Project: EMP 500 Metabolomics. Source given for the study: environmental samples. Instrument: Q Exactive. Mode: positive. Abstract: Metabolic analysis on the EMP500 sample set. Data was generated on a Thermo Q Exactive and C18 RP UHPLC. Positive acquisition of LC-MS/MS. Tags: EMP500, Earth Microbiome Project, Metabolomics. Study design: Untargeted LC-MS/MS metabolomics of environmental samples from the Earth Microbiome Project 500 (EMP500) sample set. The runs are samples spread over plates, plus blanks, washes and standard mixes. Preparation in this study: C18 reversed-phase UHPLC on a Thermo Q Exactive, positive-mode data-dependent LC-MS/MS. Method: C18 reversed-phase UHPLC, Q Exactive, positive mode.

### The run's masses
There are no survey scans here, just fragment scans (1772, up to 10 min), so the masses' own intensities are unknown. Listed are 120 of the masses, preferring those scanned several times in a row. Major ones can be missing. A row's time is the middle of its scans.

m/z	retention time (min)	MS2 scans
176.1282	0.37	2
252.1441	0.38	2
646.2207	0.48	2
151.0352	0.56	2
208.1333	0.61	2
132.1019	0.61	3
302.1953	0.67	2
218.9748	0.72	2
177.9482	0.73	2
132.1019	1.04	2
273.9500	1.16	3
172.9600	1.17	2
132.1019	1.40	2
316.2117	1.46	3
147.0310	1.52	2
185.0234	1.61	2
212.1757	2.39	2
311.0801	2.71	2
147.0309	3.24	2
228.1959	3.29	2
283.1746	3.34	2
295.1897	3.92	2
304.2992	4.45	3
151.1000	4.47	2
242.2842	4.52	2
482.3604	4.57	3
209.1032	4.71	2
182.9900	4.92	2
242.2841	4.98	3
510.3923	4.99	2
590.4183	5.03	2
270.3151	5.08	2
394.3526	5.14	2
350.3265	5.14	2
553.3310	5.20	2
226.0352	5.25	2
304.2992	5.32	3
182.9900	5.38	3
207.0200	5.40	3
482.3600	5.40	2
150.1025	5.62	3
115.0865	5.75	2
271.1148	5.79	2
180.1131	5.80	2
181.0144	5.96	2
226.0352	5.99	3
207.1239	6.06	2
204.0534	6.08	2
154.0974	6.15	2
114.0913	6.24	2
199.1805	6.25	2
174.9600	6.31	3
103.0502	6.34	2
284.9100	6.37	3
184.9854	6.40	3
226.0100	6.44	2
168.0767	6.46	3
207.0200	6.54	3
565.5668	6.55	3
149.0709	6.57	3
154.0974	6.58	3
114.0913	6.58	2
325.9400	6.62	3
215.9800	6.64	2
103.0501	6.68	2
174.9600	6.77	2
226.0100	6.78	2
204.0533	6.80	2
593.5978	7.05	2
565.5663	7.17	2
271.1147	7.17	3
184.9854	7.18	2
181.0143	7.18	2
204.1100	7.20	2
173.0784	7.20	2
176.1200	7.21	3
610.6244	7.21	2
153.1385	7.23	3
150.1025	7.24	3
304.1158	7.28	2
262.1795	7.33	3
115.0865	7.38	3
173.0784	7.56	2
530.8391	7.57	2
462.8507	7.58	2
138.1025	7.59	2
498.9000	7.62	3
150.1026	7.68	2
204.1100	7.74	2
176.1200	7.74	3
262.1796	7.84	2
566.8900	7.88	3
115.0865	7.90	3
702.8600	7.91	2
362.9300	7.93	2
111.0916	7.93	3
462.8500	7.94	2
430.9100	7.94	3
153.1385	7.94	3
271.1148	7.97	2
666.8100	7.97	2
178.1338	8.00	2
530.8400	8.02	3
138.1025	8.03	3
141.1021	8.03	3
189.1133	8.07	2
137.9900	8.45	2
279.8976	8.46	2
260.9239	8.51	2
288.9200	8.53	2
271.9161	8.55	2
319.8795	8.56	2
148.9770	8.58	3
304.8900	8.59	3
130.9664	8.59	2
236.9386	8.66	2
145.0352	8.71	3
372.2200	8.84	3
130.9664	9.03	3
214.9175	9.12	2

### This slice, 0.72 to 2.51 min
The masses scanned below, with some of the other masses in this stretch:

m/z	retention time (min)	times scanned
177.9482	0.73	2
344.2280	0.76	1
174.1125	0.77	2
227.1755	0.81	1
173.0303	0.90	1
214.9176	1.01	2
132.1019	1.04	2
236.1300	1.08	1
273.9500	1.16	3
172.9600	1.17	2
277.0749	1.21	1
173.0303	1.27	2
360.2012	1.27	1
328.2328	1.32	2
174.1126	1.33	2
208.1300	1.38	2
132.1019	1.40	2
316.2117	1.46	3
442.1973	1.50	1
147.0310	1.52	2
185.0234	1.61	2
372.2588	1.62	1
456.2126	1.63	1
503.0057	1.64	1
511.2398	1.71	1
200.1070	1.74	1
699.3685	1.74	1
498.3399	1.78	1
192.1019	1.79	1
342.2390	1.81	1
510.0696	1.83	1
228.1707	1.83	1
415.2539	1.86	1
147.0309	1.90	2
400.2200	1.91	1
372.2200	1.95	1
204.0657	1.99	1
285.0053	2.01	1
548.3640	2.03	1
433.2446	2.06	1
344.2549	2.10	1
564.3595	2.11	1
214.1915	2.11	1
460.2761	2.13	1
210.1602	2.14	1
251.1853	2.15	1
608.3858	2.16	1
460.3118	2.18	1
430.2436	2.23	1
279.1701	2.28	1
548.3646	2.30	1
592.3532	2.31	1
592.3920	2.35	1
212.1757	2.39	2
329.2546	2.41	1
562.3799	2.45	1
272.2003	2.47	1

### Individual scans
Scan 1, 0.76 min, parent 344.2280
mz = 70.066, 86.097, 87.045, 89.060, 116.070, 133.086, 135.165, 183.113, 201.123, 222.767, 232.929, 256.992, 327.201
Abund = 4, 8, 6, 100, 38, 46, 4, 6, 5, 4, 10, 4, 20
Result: Ion formula C14H34NO8+; adduct and structure open. Likely class: Organooxygen compounds.
Peak assignments: 327.201: C14H31O8+ (loss of NH3) | 133.086: C6H13O3+ | 89.060: C4H9O2+ | 87.045: C4H7O2+

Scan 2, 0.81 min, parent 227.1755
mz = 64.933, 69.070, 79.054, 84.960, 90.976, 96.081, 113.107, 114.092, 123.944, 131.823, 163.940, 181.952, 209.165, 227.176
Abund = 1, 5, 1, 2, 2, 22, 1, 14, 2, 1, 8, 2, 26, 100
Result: Ion formula C12H23N2O2+; adduct and structure open.
Peak assignments: 227.176: C12H23N2O2+ precursor | 209.165: C12H21N2O+ (loss of H2O) | 114.092: C6H12NO+ | 113.107: C6H13N2+ | 96.081: C6H10N+ | 79.054: C6H7+ | 69.070: C5H9+

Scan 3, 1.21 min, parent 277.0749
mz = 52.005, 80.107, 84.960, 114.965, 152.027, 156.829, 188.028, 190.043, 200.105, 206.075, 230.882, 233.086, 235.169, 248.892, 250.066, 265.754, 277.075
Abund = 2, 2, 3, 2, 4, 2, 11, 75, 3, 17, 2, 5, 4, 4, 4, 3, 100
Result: Ion C12H13N4O2S+, likely [M+H]+ of C12H12N4O2S; structure open.
Peak assignments: 277.075: C12H13N4O2S+ precursor | 233.086: C11H13N4S+ (loss of CO2) | 206.075: C10H12N3S+ (loss of C2HNO2) | 190.043: C9H8N3S+ (loss of C3H5NO2) | 188.028: C9H6N3S+ (loss of C3H7NO2) | 152.027: C6H6N3S+
Chance of each structure for C12H12N4O2S [M+H]+: O=C1OCC2CN(c3ncnc4sccc34)CCN12: 40% | other: 60%

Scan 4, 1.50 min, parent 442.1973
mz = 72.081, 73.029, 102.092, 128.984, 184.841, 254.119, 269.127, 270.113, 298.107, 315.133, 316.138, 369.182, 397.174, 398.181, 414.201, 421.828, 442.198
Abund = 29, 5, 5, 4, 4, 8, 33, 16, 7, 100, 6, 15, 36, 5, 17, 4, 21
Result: Ion C23H28N3O6+, likely [M+H]+ of C23H27N3O6; structure open. Likely class: Carboxylic acids and derivatives.
Peak assignments: 442.198: C23H28N3O6+ precursor | 369.182: C21H25N2O4+ (loss of C2H3NO2) | 315.133: C17H19N2O4+ | 298.107: C17H16NO4+ | 270.113: C16H16NO3+ | 269.127: C13H19NO5+• | 254.119: C16H16NO2+ | 102.092: C5H12NO+ | 73.029: C3H5O2+ | 72.081: C4H10N+
Chance of each structure for C23H27N3O6 [M+H]+: CC(C)C1NC(=O)C(N)Cc2ccc(O)c(c2)Oc2ccc(cc2)CC(C(=O)O)NC1=O (in silico): 17% | CCCC1NC(=O)C(N)Cc2ccc(O)c(c2)Oc2ccc(cc2)CC(C(=O)O)NC1=O (in silico): 3% | other: 80%

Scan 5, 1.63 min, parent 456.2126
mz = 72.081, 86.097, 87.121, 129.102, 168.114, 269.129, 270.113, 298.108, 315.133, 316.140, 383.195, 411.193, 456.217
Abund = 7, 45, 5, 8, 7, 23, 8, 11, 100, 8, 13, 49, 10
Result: Tentatively Renieramide, CC(C)CC1NC(=O)C(N)Cc2ccc(O)c(c2)Oc2ccc(cc2)CC(C(=O)O)NC1=O or a related isomer (C24H29N3O6, [M+H]+). Likely class: Carboxylic acids and derivatives.
Peak assignments: 456.217: C24H30N3O6+ precursor | 411.193: C23H27N2O5+ (loss of CH3NO) | 383.195: C22H27N2O4+ (loss of C2H3NO2) | 315.133: C17H19N2O4+ | 298.108: C17H16NO4+ | 270.113: C16H16NO3+ | 269.129: C16H17N2O2+ | 168.114: C8H14N3O+ | 129.102: C6H13N2O+ | 86.097: C5H12N+ | 72.081: C4H10N+

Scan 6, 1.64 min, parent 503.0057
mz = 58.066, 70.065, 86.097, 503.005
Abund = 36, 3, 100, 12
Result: Low-mass fragments fit 86.097 C5H12N+, 58.066 C3H8N+. Formula: undetermined. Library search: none.

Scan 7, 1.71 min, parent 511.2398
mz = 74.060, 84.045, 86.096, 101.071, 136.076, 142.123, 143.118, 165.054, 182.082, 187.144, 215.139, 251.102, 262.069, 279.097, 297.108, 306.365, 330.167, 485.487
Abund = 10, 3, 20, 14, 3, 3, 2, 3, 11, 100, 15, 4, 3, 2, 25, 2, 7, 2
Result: Ion C23H35N4O9+, likely [M+H]+ of C23H34N4O9; structure open.
Peak assignments: 297.108: C13H17N2O6+ | 251.102: C12H15N2O4+ | 215.139: C10H19N2O3+ | 187.144: C9H19N2O2+ | 182.082: C9H12NO3+ | 101.071: C4H9N2O+ | 86.096: C5H12N+ | 74.060: C3H8NO+

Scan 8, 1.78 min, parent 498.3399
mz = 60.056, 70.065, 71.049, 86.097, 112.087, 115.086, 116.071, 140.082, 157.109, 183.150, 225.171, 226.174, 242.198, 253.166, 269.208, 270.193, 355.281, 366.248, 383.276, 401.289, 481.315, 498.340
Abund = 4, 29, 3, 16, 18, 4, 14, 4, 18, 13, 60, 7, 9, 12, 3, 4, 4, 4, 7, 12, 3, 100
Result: Ion C23H44N7O5+, likely [M+H]+ of C23H43N7O5; structure open. Likely class: Polypeptides.
Peak assignments: 498.340: C23H44N7O5+ precursor | 481.315: C23H41N6O5+ (loss of NH3) | 383.276: C18H35N6O3+ | 355.281: C17H35N6O2+ | 270.193: C12H24N5O2+ | 269.208: C12H25N6O+ | 253.166: C12H21N4O2+ | 242.198: C11H24N5O+ | 225.171: C11H21N4O+ | 183.150: C10H19N2O+ | 157.109: C6H13N4O+ | 140.082: C6H10N3O+ | 116.071: C5H10NO2+ | 115.086: C5H11N2O+ | 112.087: C5H10N3+ | 86.097: C5H12N+ | 71.049: C4H7O+ | 70.065: C4H8N+

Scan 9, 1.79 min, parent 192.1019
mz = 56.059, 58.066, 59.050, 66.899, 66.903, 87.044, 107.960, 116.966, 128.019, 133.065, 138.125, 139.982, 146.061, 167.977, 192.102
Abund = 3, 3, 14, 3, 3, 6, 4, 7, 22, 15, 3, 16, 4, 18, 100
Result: Ion formula C11H14NO2+; adduct and structure open. A better scan would help confirm this.

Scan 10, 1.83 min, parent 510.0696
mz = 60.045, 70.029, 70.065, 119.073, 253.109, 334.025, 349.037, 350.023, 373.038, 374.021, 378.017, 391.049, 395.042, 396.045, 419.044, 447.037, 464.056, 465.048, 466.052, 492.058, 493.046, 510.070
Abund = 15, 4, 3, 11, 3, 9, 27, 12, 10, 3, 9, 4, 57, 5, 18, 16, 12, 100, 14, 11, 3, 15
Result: Mass differences fit H2O to 492.058, CH3NO to 465.048. Low-mass fragments fit 60.045 C2H6NO+. Formula: undetermined. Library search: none.

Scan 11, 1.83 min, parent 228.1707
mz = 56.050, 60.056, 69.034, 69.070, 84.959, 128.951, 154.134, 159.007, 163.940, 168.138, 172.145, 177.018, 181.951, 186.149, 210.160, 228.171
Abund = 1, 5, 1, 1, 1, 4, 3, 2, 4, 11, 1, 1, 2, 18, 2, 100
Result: Ion C11H22N3O2+, likely [M+H]+ of C11H21N3O2; structure open.
Peak assignments: 228.171: C11H22N3O2+ precursor | 210.160: C11H20N3O+ (loss of H2O) | 186.149: C10H20NO2+ (loss of CH2N2) | 172.145: C8H18N3O+ (loss of C3H4O) | 168.138: C10H18NO+ (loss of CH4N2O) | 154.134: C8H16N3+ (loss of C3H6O2) | 69.070: C5H9+ | 69.034: C4H5O+ | 56.050: C3H6N+

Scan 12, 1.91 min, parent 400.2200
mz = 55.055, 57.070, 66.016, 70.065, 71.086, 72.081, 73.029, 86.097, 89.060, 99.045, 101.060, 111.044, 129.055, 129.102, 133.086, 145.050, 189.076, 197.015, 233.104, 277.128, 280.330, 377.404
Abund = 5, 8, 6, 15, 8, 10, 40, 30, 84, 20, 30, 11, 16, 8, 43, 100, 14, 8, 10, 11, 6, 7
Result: Ion formula C16H34NO10+; adduct and structure open.
Peak assignments: 189.076: C8H13O5+ | 145.050: C6H9O4+ | 133.086: C6H13O3+ | 129.055: C6H9O3+ | 111.044: C6H7O2+ | 101.060: C5H9O2+ | 99.045: C5H7O2+ | 89.060: C4H9O2+ | 73.029: C3H5O2+ | 71.086: C5H11+ | 57.070: C4H9+ | 55.055: C4H7+

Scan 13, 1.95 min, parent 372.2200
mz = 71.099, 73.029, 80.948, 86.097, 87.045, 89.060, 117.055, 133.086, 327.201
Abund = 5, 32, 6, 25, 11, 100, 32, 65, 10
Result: Ranked ion formulas (unconfirmed): C19H34NO4S+ 0.89. The first would be C19H33NO4S as [M+H]+. Under C19H34NO4S+: fragment formulas: 117.055 C5H9O3+, 87.045 C4H7O2+, 86.097 C5H12N+, 73.029 C3H5O2+. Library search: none.

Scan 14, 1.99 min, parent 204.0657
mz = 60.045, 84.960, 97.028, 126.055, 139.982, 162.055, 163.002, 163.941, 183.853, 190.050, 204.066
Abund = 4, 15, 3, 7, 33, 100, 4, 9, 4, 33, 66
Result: Ion C11H10NO3+, likely [M+H]+ of C11H9NO3; structure open.
Peak assignments: 204.066: C11H10NO3+ precursor | 190.050: C10H8NO3+ (loss of CH2) | 162.055: C9H8NO2+ (loss of C2H2O)
Chance of each structure for C11H9NO3 [M+H]+: methyl 4-oxo-1H-quinoline-2-carboxylate, COC(=O)c1cc(=O)c2ccccc2[nH]1: 21% | other: 79%

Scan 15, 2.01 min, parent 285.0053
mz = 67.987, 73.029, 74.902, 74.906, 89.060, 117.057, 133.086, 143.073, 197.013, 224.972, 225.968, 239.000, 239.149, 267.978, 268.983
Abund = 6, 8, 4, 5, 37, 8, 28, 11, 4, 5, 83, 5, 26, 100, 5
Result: Likely inorganic or metal-containing ion.

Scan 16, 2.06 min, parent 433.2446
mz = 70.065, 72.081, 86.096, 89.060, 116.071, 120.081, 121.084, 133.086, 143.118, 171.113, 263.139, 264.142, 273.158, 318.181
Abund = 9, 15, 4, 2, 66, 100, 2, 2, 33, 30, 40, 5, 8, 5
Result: Ion C22H33N4O5+, likely [M+H]+ of C22H32N4O5; structure open. Likely class: Polypeptides.
Peak assignments: 318.181: C17H24N3O3+ | 263.139: C14H19N2O3+ | 171.113: C8H15N2O2+ | 143.118: C7H15N2O+ | 120.081: C8H10N+ | 116.071: C5H10NO2+ | 86.096: C5H12N+ | 72.081: C4H10N+ | 70.065: C4H8N+
Chance of each structure for C22H32N4O5 [M+H]+: CC(N)C(=O)NC(C(=O)NC(Cc1ccccc1)C(=O)N1CCCC1C(=O)O)C(C)C (in silico): 14% | other: 86%

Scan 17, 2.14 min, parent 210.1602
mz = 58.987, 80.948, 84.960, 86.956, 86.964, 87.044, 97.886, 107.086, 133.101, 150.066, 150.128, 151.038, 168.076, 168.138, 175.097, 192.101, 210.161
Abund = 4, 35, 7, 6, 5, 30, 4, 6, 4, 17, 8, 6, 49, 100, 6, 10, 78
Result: Ion formula C11H20N3O+; adduct and structure open. A better scan would help confirm this.

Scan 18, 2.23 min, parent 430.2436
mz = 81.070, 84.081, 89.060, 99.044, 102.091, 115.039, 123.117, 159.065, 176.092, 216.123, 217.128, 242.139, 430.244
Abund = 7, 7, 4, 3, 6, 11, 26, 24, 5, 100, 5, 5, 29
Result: Ion formula C21H36NO8+; adduct and structure open.
Peak assignments: 430.244: C21H36NO8+ precursor | 242.139: C12H20NO4+ | 216.123: C10H18NO4+ | 176.092: C7H14NO4+ | 159.065: C7H11O4+ | 123.117: C9H15+ | 115.039: C5H7O3+ | 102.091: C5H12NO+ | 84.081: C5H10N+ | 81.070: C6H9+

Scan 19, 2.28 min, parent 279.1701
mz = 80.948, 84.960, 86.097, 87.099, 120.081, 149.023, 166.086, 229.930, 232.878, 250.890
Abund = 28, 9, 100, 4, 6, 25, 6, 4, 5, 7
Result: Ion C15H23N2O3+, likely [M+H]+ of C15H22N2O3; structure open.
Peak assignments: 166.086: C9H12NO2+ | 149.023: C8H5O3+ | 120.081: C8H10N+ | 86.097: C5H12N+
Chance of each structure for C15H22N2O3 [M+H]+: H-Leu-Phe-OH, CC(C)CC(N)C(=O)NC(Cc1ccccc1)C(=O)O: 21% | H-Ile-Phe, CCC(C)C(N)C(=O)NC(Cc1ccccc1)C(=O)O: 12% | other: 67%

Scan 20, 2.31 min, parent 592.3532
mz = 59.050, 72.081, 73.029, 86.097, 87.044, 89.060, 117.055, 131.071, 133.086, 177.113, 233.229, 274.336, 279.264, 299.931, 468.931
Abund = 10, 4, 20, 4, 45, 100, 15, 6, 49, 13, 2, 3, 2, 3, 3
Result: Ion C25H54NO14+, likely [M+NH4]+ of C25H50O14; structure open. Likely class: Carboxylic acids and derivatives.
Peak assignments: 177.113: C8H17O4+ | 133.086: C6H13O3+ | 131.071: C6H11O3+ | 117.055: C5H9O3+ | 89.060: C4H9O2+ | 87.044: C4H7O2+ | 73.029: C3H5O2+ | 59.050: C3H7O+
Chance of each structure for C25H50O14 [M+NH4]+: O=COCCOCCOCCOCCOCCOCCOCCOCCOCCOCCOCCOCCO (in silico): 19% | COC(=O)COCCOCCOCCOCCOCCOCCOCCOCCOCCOCCOCCO: 5% | O=C(O)CCOCCOCCOCCOCCOCCOCCOCCOCCOCCOCCOCCO: 4% | other: 72%

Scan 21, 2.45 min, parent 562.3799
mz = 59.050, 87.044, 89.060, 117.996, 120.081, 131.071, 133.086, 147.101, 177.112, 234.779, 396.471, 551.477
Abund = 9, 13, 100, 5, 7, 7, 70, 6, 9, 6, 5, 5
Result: Ion C25H56NO12+, likely [M+NH4]+ of C25H52O12; structure open. Likely class: Organooxygen compounds.
Peak assignments: 177.112: C8H17O4+ | 147.101: C7H15O3+ | 133.086: C6H13O3+ | 131.071: C6H11O3+ | 89.060: C4H9O2+ | 87.044: C4H7O2+ | 59.050: C3H7O+
Chance of each structure for C25H52O12 [M+NH4]+: CC(C)OCCOCCOCCOCCOCCOCCOCCOCCOCCOCCOCCO: 6% | CCOCCOCCOCCOCCOCCOCCOCCOCCOCCOCCOCCOC: 5% | CC(COCCOCCOCCOCCOCCO)OCC(C)OCC(C)OCCOCCOCCO (in silico): 4% | other: 85%

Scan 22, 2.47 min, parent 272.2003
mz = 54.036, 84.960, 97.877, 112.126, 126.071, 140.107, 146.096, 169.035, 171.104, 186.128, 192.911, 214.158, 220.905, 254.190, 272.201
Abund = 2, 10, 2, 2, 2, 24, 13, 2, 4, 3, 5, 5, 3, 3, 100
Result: Ion C18H26NO+, likely [M+H]+ of C18H25NO; structure open. A better scan would help confirm this.
Peak assignments: 272.201: C18H26NO+ precursor | 254.190: C18H24N+ (loss of H2O) | 186.128: C13H16N+ (loss of C5H10O) | 171.104: C12H13N+• | 146.096: C10H12N+ | 140.107: C8H14NO+

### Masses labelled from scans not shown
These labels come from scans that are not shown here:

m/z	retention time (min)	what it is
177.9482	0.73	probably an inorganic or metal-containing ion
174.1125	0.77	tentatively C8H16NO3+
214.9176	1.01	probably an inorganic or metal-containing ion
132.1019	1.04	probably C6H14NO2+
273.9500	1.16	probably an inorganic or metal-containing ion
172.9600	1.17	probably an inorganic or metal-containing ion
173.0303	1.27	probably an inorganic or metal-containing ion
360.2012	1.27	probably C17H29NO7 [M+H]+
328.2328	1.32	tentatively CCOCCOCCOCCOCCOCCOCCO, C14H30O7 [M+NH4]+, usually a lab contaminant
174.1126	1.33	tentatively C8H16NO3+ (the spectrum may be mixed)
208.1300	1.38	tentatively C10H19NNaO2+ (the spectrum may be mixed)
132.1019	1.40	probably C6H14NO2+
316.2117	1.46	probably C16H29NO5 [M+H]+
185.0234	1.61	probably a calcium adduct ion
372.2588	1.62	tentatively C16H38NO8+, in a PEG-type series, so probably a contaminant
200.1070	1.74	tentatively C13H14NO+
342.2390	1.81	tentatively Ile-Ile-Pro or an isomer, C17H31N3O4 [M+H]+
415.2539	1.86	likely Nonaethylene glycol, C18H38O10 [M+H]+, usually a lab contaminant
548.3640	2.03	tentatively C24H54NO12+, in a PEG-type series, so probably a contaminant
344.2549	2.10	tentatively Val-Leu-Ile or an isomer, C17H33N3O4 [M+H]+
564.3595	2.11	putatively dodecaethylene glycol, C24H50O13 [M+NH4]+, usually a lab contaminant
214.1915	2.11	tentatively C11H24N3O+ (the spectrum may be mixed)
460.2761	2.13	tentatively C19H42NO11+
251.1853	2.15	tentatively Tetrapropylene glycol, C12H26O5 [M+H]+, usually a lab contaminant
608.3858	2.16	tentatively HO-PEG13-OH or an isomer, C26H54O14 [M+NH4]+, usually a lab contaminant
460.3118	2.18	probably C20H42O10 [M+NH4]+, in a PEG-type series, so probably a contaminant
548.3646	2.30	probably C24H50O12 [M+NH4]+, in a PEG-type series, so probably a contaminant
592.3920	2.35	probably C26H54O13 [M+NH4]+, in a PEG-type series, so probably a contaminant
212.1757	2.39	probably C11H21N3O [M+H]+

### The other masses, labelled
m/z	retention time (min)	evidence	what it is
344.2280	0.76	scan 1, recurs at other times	C14H34NO8+ (perhaps background, or a peak's tail)
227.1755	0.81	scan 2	C12H23N2O2+
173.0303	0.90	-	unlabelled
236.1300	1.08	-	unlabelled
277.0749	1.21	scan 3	probably C12H12N4O2S [M+H]+
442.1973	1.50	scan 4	probably C23H27N3O6 [M+H]+
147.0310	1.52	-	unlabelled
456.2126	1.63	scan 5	tentatively Renieramide or an isomer, C24H29N3O6 [M+H]+
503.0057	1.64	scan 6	unlabelled
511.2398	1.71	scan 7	probably C23H34N4O9 [M+H]+
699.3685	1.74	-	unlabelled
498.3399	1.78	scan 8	probably C23H43N7O5 [M+H]+
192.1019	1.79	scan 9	probably C11H14NO2+
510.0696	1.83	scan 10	unlabelled
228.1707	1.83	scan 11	probably C11H21N3O2 [M+H]+
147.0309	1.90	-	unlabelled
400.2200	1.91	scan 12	C16H34NO10+
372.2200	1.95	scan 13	unlabelled
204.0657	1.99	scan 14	probably C11H9NO3 [M+H]+
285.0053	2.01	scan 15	probably an inorganic or metal-containing ion
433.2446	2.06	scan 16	probably C22H32N4O5 [M+H]+
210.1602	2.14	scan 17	probably C11H20N3O+
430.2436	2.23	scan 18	C21H36NO8+
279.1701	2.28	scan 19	probably C15H22N2O3 [M+H]+
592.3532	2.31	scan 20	probably C25H50O14 [M+NH4]+
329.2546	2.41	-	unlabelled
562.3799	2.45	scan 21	probably C25H52O12 [M+NH4]+
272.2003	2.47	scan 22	probably C18H25NO [M+H]+